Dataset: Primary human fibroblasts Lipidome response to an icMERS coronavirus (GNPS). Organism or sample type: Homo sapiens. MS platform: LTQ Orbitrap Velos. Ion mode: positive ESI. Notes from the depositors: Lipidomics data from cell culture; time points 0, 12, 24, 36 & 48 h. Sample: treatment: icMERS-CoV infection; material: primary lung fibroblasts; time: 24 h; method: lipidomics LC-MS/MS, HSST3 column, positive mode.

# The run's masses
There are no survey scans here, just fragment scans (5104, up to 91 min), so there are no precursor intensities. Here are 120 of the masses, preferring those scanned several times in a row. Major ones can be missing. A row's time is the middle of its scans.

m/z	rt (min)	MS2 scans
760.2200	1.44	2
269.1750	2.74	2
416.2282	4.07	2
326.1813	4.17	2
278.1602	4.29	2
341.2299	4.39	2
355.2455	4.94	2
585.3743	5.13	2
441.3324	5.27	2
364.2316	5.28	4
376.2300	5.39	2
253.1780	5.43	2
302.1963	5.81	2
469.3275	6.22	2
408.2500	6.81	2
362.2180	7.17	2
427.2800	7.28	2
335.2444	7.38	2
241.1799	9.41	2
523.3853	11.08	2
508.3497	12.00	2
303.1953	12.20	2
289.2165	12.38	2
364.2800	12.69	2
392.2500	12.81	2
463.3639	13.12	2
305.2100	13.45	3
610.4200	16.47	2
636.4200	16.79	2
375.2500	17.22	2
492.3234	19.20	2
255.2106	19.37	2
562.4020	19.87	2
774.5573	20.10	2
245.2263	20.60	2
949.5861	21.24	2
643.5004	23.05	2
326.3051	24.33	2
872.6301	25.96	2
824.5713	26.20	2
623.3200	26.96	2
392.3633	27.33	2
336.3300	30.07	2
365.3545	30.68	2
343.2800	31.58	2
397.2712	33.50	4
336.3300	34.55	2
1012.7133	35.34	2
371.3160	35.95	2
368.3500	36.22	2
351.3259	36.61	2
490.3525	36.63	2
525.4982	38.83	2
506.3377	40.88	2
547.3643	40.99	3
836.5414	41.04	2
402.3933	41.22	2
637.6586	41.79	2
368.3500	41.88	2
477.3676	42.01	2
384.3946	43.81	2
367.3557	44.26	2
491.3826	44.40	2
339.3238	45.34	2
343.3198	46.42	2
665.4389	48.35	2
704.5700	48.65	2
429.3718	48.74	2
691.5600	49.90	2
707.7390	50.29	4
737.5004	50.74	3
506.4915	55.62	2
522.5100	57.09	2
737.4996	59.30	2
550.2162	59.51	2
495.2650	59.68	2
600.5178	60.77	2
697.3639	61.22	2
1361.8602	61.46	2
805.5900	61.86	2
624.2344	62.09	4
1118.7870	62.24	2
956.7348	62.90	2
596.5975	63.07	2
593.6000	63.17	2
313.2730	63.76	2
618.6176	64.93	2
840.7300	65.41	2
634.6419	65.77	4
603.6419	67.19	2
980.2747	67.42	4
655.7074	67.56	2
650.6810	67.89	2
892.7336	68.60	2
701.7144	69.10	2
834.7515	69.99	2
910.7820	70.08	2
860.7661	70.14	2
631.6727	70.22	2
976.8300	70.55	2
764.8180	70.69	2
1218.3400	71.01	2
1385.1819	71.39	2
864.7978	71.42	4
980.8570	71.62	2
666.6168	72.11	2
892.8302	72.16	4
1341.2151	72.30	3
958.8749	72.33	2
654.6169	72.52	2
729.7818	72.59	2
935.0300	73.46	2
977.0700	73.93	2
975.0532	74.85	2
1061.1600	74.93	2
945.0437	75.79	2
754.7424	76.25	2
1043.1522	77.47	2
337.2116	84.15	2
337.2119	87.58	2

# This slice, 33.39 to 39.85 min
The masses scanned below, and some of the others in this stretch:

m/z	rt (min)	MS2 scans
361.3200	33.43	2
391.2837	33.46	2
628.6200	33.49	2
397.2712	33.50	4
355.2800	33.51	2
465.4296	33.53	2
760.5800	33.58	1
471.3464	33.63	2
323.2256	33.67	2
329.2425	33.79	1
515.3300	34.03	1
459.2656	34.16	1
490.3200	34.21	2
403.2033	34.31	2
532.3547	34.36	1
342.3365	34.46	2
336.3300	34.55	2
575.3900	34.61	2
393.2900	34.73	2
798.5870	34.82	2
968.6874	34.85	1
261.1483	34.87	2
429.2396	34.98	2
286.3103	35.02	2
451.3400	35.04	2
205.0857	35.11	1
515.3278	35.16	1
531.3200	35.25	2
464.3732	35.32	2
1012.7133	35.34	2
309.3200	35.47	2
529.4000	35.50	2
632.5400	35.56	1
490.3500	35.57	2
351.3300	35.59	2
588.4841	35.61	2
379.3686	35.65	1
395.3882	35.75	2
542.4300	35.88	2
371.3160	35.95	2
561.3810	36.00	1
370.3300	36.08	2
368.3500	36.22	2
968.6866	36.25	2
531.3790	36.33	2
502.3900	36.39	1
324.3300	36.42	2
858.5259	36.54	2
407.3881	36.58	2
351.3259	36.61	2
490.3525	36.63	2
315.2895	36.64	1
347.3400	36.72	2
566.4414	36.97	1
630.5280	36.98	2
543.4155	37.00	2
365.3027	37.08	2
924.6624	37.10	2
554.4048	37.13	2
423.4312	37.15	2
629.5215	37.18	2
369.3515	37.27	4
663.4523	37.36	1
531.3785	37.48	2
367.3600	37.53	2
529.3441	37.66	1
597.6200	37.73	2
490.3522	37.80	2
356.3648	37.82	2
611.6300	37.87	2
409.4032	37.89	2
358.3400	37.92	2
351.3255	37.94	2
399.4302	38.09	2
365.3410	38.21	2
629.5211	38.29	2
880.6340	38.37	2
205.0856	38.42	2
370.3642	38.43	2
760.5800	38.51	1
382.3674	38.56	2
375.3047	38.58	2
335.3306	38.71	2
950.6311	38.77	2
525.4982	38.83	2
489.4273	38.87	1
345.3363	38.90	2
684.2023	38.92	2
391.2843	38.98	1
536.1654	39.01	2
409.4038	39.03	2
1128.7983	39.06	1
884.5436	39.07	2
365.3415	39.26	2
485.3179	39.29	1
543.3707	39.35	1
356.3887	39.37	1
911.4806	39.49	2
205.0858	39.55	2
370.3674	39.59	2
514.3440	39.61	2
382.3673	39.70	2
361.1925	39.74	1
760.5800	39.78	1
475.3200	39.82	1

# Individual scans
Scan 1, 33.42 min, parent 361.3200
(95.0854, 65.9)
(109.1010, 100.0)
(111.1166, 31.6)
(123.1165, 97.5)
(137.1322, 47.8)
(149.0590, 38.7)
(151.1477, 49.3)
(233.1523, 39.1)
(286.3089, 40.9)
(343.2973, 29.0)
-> Low-mass fragments fit 151.1477 C11H19+, 137.1322 C10H17+, 123.1165 C9H15+, 111.1166 C8H15+, 109.1010 C8H13+, 95.0854 C7H11+. Ranked ion formulas (unconfirmed): C23H41N2O+ 0.24.

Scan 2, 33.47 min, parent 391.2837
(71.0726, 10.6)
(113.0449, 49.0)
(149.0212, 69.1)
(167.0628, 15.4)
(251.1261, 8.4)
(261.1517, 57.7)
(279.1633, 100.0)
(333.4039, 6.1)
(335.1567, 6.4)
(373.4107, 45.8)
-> C24H39O4+; most likely C24H38O4 as [M+H]+. No structure assigned. Much of the strong signal is not assigned to this ion.

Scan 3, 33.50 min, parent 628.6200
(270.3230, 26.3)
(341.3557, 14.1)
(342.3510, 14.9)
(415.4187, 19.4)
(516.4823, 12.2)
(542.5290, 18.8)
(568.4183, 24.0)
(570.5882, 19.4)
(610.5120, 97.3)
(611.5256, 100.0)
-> Best ion formula, uncertain: C39H82NO4+. A better scan would help confirm this. Much of the strong signal is not assigned to this ion.

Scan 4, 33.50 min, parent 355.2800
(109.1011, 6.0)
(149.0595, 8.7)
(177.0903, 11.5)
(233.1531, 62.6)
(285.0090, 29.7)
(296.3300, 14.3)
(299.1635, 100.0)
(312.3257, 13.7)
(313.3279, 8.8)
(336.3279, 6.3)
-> Low-mass fragments fit 109.1011 C8H13+.

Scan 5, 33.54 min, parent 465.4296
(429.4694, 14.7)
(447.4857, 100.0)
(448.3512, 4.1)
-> Ion formula C30H57O3+; adduct and structure open. A better scan would help confirm this. Much of the strong signal is not assigned to this ion.

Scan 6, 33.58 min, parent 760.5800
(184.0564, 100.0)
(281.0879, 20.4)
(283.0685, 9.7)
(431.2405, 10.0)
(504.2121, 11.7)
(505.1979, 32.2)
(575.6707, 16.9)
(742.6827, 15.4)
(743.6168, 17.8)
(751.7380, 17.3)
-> Best ion formula, uncertain: C42H83NO8P+.

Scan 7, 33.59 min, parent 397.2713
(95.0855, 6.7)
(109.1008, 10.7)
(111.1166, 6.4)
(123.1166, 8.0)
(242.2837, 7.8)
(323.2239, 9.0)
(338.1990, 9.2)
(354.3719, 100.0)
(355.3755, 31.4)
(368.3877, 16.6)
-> Low-mass fragments fit 123.1166 C9H15+, 111.1166 C8H15+, 109.1008 C8H13+, 95.0855 C7H11+.

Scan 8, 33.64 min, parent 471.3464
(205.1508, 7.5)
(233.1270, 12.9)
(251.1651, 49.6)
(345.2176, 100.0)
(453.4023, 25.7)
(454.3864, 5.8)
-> Ion formula C30H47O4+; adduct and structure open. A better scan would help confirm this. Much of the strong signal is not assigned to this ion.

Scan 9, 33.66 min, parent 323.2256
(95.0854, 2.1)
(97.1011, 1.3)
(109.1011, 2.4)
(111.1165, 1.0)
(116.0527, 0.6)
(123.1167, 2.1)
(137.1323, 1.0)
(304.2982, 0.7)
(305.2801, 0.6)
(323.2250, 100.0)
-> Low-mass fragments fit 137.1323 C10H17+, 123.1167 C9H15+, 111.1165 C8H15+, 109.1011 C8H13+, 97.1011 C7H13+, 95.0854 C7H11+. Ranked ion formulas (unconfirmed): C16H35O4S+ 0.20.

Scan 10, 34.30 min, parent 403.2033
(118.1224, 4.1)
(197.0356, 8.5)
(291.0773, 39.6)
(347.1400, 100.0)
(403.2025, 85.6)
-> Best ion formula, uncertain: C23H32O4P+. Confidence 0.60.
Chance of each structure for C23H31O4P [M+H]+: Cc1cc2c(c(C(C)(C)C)c1)OP(=O)(O)Oc1c(cc(C)cc1C(C)(C)C)C2 (16%) | other (84%)
Fragment ions: 197.0356: C9H10O3P+ | 291.0773: C15H16O4P+ | 347.1400: C19H24O4P+ loss of C4H8 | 403.2025: precursor

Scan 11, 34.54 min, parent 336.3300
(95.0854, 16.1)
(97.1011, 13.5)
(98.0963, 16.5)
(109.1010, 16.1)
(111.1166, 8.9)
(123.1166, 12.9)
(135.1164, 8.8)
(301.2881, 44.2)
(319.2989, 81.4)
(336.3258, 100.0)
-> Low-mass fragments fit 135.1164 C10H15+, 123.1166 C9H15+, 111.1166 C8H15+, 109.1010 C8H13+, 98.0963 C6H12N+, 97.1011 C7H13+, 95.0854 C7H11+.

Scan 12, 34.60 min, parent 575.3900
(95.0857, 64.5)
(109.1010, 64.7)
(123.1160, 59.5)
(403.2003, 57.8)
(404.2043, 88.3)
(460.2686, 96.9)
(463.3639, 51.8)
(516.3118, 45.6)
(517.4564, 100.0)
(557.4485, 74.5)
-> Low-mass fragments fit 109.1010 C8H13+, 95.0857 C7H11+.

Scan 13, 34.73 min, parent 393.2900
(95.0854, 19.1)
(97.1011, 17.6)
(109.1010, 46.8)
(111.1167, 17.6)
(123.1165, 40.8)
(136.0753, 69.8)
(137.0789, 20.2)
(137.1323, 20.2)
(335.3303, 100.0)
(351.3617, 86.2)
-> Low-mass fragments fit 137.1323 C10H17+, 123.1165 C9H15+, 111.1167 C8H15+, 109.1010 C8H13+, 97.1011 C7H13+, 95.0854 C7H11+.

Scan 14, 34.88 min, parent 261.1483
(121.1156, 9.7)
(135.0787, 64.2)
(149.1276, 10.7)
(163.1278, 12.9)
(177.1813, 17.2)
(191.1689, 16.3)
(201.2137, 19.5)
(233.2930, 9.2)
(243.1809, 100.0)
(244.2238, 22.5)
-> Ion formula C16H21O3+; adduct and structure open. A better scan would help confirm this. Much of the strong signal is not assigned to this ion.

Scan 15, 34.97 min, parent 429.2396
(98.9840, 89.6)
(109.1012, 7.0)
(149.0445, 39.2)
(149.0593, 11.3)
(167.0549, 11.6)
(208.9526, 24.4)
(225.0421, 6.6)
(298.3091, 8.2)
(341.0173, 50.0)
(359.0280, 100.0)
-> Reads as siloxane background ion. Confidence 0.95.

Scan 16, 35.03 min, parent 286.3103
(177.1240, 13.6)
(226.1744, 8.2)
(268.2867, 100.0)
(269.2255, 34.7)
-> Best ion formula, uncertain: C18H40NO+. A better scan would help confirm this.

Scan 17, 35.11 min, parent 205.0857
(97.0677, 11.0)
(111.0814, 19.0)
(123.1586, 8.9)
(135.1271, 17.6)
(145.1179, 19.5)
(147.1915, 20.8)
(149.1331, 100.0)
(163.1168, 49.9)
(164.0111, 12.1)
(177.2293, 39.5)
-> Ion formula C12H13O3+; adduct and structure open. A better scan would help confirm this. Much of the strong signal is not assigned to this ion.

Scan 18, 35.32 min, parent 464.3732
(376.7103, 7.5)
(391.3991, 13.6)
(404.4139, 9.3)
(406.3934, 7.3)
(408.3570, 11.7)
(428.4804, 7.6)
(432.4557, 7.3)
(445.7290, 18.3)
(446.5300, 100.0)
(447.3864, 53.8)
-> Best ion formula, uncertain: C28H50NO4+. A better scan would help confirm this. Much of the strong signal is not assigned to this ion.

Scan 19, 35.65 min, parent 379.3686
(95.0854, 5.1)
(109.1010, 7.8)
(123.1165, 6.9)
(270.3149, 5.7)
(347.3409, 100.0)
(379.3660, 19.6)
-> Best ion formula, uncertain: C24H47N2O+. Confidence 0.66.
Fragment ions: 95.0854: C7H11+ | 109.1010: C8H13+ | 123.1165: C9H15+ | 270.3149: C18H40N+ | 347.3409: C23H43N2+ loss of CH4O | 379.3660: precursor

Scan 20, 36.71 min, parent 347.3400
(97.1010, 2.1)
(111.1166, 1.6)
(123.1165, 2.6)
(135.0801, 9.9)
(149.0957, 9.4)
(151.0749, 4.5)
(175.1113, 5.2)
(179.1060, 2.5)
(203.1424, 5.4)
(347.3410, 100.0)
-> Low-mass fragments fit 123.1165 C9H15+, 111.1166 C8H15+, 97.1010 C7H13+.

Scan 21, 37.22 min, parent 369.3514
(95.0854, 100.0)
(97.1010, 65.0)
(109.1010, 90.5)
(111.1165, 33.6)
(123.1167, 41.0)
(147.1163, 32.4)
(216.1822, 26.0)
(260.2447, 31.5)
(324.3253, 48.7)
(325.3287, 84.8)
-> Low-mass fragments fit 147.1163 C11H15+, 123.1167 C9H15+, 111.1165 C8H15+, 109.1010 C8H13+, 97.1010 C7H13+, 95.0854 C7H11+.

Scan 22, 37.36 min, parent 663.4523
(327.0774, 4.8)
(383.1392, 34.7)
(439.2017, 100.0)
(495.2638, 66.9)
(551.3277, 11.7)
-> Likely Tris(2,4-di-tert-butylphenyl)phosphate, CC(C)(C)c1ccc(OP(=O)(Oc2ccc(C(C)(C)C)cc2C(C)(C)C)Oc2ccc(C(C)(C)C)cc2C(C)(C)C)c(C(C)(C)C)c1 or a close isomer (C42H63O4P, [M+H]+). Confidence 0.83. Class: Organic phosphoric acids and derivatives.
Chance of each structure for C42H63O4P [M+H]+: Tris(2,4-di-tert-butylphenyl)phosphate, CC(C)(C)c1ccc(OP(=O)(Oc2ccc(C(C)(C)C)cc2C(C)(C)C)Oc2ccc(C(C)(C)C)cc2C(C)(C)C)c(C(C)(C)C)c1 (43%) | tris(3,5-ditert-butylphenyl) phosphate, CC(C)(C)c1cc(OP(=O)(Oc2cc(C(C)(C)C)cc(C(C)(C)C)c2)Oc2cc(C(C)(C)C)cc(C(C)(C)C)c2)cc(C(C)(C)C)c1 (3%) | other (54%)
Fragment ions: 383.1392: C22H24O4P+ | 439.2017: C26H32O4P+ | 495.2638: C30H40O4P+ | 551.3277: C34H48O4P+

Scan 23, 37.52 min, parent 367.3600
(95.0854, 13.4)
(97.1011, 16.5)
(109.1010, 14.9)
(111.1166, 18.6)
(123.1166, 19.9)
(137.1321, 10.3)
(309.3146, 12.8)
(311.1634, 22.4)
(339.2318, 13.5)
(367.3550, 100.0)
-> Low-mass fragments fit 137.1321 C10H17+, 123.1166 C9H15+, 111.1166 C8H15+, 109.1010 C8H13+, 97.1011 C7H13+, 95.0854 C7H11+.

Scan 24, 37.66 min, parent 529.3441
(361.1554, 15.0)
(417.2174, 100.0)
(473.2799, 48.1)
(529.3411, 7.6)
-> Best ion formula, uncertain: C32H50O4P+. Confidence 0.52.
Fragment ions: 361.1554: C20H26O4P+ | 417.2174: C24H34O4P+ | 473.2799: C28H42O4P+ loss of C4H8 | 529.3411: precursor

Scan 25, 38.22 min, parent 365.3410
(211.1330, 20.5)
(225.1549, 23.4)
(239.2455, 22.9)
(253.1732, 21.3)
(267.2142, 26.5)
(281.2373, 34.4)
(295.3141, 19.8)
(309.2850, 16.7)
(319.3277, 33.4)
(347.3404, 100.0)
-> Ion formula C24H45O2+; adduct and structure open. A better scan would help confirm this. Much of the strong signal is not assigned to this ion.

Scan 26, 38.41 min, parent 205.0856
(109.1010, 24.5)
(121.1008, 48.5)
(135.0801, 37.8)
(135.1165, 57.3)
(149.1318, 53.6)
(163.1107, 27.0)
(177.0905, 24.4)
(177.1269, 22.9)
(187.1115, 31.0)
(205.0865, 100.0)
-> Ion formula C12H13O3+; adduct and structure open.

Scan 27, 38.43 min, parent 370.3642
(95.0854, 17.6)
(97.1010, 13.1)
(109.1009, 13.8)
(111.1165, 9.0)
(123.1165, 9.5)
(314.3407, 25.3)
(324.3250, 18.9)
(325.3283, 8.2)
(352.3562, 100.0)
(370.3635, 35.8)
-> Ranked ion formulas (unconfirmed): C23H48NO2+ 0.88. The first would be C23H47NO2 as [M+H]+. Under C23H48NO2+: assigned product ions: 352.3562 C23H46NO+, 324.3250 C21H42NO+, 314.3407 C20H44NO+, 123.1165 C9H15+, 111.1165 C8H15+, 109.1009 C8H13+, 97.1010 C7H13+, 95.0854 C7H11+.

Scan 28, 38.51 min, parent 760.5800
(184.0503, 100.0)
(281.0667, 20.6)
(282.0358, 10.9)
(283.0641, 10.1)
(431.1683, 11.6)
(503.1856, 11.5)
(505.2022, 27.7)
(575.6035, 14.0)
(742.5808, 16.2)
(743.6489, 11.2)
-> Tentatively the lipid PC 34:1 (C42H82NO8P, [M+H]+). A better scan would help confirm this. Confidence 0.69.
Fragment ions: 282.0358: C8H13NO8P+

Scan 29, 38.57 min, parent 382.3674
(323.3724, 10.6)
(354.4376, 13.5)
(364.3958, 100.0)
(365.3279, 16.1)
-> Best ion formula, uncertain: C24H48NO2+. A better scan would help confirm this. Much of the strong signal is not assigned to this ion.

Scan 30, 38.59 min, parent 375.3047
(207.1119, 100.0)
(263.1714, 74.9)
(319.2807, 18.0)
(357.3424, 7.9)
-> Best ion formula, uncertain: C28H39+. A better scan would help confirm this. Much of the strong signal is not assigned to this ion.

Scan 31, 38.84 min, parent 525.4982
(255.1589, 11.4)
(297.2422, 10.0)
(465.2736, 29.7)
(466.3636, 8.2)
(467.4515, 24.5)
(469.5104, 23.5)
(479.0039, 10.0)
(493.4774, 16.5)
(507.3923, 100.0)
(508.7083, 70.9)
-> Best ion formula, uncertain: C32H65N2O3+. A better scan would help confirm this.

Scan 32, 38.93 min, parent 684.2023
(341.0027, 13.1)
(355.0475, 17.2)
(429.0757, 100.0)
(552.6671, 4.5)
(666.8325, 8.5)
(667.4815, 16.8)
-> Reads as siloxane background ion. A better scan would help confirm this. Confidence 0.93.

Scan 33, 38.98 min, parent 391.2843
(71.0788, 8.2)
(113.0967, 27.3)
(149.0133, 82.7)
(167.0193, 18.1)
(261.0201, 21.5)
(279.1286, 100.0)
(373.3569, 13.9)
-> Ion formula C24H39O4+; adduct and structure open. A better scan would help confirm this. Much of the strong signal is not assigned to this ion.

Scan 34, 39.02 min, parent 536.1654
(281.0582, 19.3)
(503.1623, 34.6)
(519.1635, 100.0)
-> Reads as siloxane background ion. A better scan would help confirm this. Confidence 0.93.

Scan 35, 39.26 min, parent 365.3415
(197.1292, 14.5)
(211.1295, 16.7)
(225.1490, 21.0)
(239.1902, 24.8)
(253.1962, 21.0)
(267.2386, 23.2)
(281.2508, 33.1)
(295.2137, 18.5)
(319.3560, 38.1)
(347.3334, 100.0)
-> C24H45O2+; most likely C24H44O2 as [M+H]+. No structure assigned. Much of the strong signal is not assigned to this ion.

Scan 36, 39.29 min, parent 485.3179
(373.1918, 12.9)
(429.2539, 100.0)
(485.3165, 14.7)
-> Best ion formula, uncertain: C30H46O3P+. Confidence 0.60. Class: Benzene and substituted derivatives.
Fragment ions: 373.1918: C22H30O3P+ | 429.2539: C26H38O3P+ loss of C4H8 | 485.3165: precursor

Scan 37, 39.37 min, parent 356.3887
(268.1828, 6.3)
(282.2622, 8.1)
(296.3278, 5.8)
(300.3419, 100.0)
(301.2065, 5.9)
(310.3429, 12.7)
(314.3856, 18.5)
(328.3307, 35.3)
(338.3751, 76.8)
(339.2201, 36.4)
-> Best ion formula, uncertain: C23H50NO+.

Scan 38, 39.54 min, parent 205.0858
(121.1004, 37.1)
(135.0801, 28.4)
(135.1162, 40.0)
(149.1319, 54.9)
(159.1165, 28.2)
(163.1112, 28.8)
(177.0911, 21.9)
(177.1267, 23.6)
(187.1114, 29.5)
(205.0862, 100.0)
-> Ion formula C12H13O3+; adduct and structure open.

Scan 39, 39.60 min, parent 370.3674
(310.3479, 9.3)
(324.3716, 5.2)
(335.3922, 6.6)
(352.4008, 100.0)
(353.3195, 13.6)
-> Best ion formula, uncertain: C23H48NO2+. A better scan would help confirm this. Much of the strong signal is not assigned to this ion.

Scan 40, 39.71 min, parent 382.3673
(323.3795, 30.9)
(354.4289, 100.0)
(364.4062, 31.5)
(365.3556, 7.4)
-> Ion formula C24H48NO2+; adduct and structure open. A better scan would help confirm this. Much of the strong signal is not assigned to this ion.

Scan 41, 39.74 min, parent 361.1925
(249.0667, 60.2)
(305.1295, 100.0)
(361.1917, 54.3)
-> C21H30O3P+; most likely C21H29O3P as [M+H]+. No structure assigned. Confidence 0.70. Class: Benzene and substituted derivatives.
Chance of each structure for C21H29O3P [M+H]+: CC(C)(C)c1ccc(OP(C)(=O)Oc2ccc(C(C)(C)C)cc2)cc1 (20%) | CC(C)(C)c1ccccc1OP(C)(=O)Oc1ccccc1C(C)(C)C (in silico) (4%) | other (76%)
Fragment ions: 249.0667: C13H14O3P+ | 305.1295: C17H22O3P+ loss of C4H8 | 361.1917: precursor

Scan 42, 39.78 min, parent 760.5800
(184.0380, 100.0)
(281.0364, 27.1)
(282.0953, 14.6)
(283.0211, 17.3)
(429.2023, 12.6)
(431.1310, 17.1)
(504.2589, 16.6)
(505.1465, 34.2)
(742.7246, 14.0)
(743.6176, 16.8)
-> Best ion formula, uncertain: C42H83NO8P+.

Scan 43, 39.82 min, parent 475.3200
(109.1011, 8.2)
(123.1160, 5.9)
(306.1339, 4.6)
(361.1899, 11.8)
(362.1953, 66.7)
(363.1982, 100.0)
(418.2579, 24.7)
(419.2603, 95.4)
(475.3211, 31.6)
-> Losses from the precursor: C4H8 to 419.2603. Low-mass fragments fit 109.1011 C8H13+.

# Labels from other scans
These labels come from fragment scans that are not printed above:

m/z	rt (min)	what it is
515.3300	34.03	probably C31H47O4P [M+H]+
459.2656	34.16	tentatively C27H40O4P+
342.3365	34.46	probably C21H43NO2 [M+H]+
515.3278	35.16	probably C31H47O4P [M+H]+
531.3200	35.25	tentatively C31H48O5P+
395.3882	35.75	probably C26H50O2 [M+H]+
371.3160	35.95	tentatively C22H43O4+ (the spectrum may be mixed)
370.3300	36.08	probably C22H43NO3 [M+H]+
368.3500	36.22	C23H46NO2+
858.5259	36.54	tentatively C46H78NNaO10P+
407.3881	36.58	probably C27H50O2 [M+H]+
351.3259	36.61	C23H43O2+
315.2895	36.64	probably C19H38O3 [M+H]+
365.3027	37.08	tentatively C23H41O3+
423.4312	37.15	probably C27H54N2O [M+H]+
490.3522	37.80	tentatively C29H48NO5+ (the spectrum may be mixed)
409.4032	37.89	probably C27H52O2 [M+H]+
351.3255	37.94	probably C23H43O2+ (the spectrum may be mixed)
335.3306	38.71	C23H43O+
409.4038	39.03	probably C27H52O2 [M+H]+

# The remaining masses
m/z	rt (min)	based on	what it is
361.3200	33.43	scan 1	unlabelled
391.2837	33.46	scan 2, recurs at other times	probably C24H38O4 [M+H]+ (the spectrum may be mixed) (perhaps background, or a peak's tail)
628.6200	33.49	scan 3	tentatively C39H82NO4+ (the spectrum may be mixed)
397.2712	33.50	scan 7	unlabelled
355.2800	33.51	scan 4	unlabelled
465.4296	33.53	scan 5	probably C30H57O3+ (the spectrum may be mixed)
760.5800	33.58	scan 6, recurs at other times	tentatively C42H83NO8P+ (perhaps background, or a peak's tail)
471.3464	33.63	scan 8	probably C30H47O4+ (the spectrum may be mixed)
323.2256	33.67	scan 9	unlabelled
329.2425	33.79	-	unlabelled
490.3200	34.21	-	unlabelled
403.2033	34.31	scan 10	tentatively C23H32O4P+
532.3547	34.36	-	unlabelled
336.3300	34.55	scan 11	unlabelled
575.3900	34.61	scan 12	unlabelled
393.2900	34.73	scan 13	unlabelled
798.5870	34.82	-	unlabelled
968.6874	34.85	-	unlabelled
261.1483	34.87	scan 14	probably C16H21O3+ (the spectrum may be mixed)
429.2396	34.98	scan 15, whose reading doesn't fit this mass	unlabelled
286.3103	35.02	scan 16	tentatively C18H40NO+
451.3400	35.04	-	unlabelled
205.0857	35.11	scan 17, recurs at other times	probably C12H13O3+ (the spectrum may be mixed) (perhaps background, or a peak's tail)
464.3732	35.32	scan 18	tentatively C28H50NO4+ (the spectrum may be mixed)
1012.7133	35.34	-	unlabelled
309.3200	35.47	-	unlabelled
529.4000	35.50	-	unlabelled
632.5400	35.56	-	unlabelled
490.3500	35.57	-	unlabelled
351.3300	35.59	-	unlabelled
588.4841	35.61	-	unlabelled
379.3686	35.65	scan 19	tentatively C24H47N2O+
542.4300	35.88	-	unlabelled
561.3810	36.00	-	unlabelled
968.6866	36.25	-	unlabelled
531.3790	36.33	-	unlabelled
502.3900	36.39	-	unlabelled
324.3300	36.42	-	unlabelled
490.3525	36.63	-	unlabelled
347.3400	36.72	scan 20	unlabelled
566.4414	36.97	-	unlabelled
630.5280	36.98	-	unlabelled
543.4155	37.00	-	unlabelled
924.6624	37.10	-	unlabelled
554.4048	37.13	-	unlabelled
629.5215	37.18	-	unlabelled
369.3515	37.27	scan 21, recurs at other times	unlabelled (perhaps background, or a peak's tail)
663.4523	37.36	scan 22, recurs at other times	likely Tris(2,4-di-tert-butylphenyl)phosphate or an isomer, C42H63O4P [M+H]+, usually a lab contaminant (perhaps background, or a peak's tail)
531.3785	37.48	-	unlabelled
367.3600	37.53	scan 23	unlabelled
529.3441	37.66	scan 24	tentatively C32H50O4P+
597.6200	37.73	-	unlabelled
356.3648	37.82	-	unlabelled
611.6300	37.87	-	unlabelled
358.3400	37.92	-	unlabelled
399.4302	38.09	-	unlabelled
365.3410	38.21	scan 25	probably C24H45O2+ (the spectrum may be mixed)
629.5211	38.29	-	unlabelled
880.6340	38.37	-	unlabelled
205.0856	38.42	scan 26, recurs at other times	probably C12H13O3+ (perhaps background, or a peak's tail)
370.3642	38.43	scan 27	unlabelled
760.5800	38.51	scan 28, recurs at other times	tentatively PC 34:1, C42H82NO8P [M+H]+ (perhaps background, or a peak's tail)
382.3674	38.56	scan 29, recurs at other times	tentatively C24H48NO2+ (the spectrum may be mixed) (perhaps background, or a peak's tail)
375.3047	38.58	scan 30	tentatively C28H39+ (the spectrum may be mixed)
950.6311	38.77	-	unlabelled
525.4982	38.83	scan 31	tentatively C32H65N2O3+
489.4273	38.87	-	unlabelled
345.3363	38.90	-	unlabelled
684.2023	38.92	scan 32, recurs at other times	probably a siloxane background ion (perhaps background, or a peak's tail)
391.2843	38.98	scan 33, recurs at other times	probably C24H39O4+ (the spectrum may be mixed) (perhaps background, or a peak's tail)
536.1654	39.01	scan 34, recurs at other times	probably a siloxane background ion (perhaps background, or a peak's tail)
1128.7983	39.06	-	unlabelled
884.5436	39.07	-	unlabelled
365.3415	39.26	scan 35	probably C24H44O2 [M+H]+ (the spectrum may be mixed)
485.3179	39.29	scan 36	tentatively C30H46O3P+
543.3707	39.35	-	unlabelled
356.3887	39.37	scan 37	tentatively C23H50NO+
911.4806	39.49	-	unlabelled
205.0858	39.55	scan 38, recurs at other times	probably C12H13O3+ (perhaps background, or a peak's tail)
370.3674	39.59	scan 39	tentatively C23H48NO2+ (the spectrum may be mixed)
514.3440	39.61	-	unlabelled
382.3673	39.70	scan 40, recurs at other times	probably C24H48NO2+ (the spectrum may be mixed) (perhaps background, or a peak's tail)
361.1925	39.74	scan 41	probably C21H29O3P [M+H]+
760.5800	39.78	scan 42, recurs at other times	tentatively C42H83NO8P+ (perhaps background, or a peak's tail)
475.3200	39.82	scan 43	unlabelled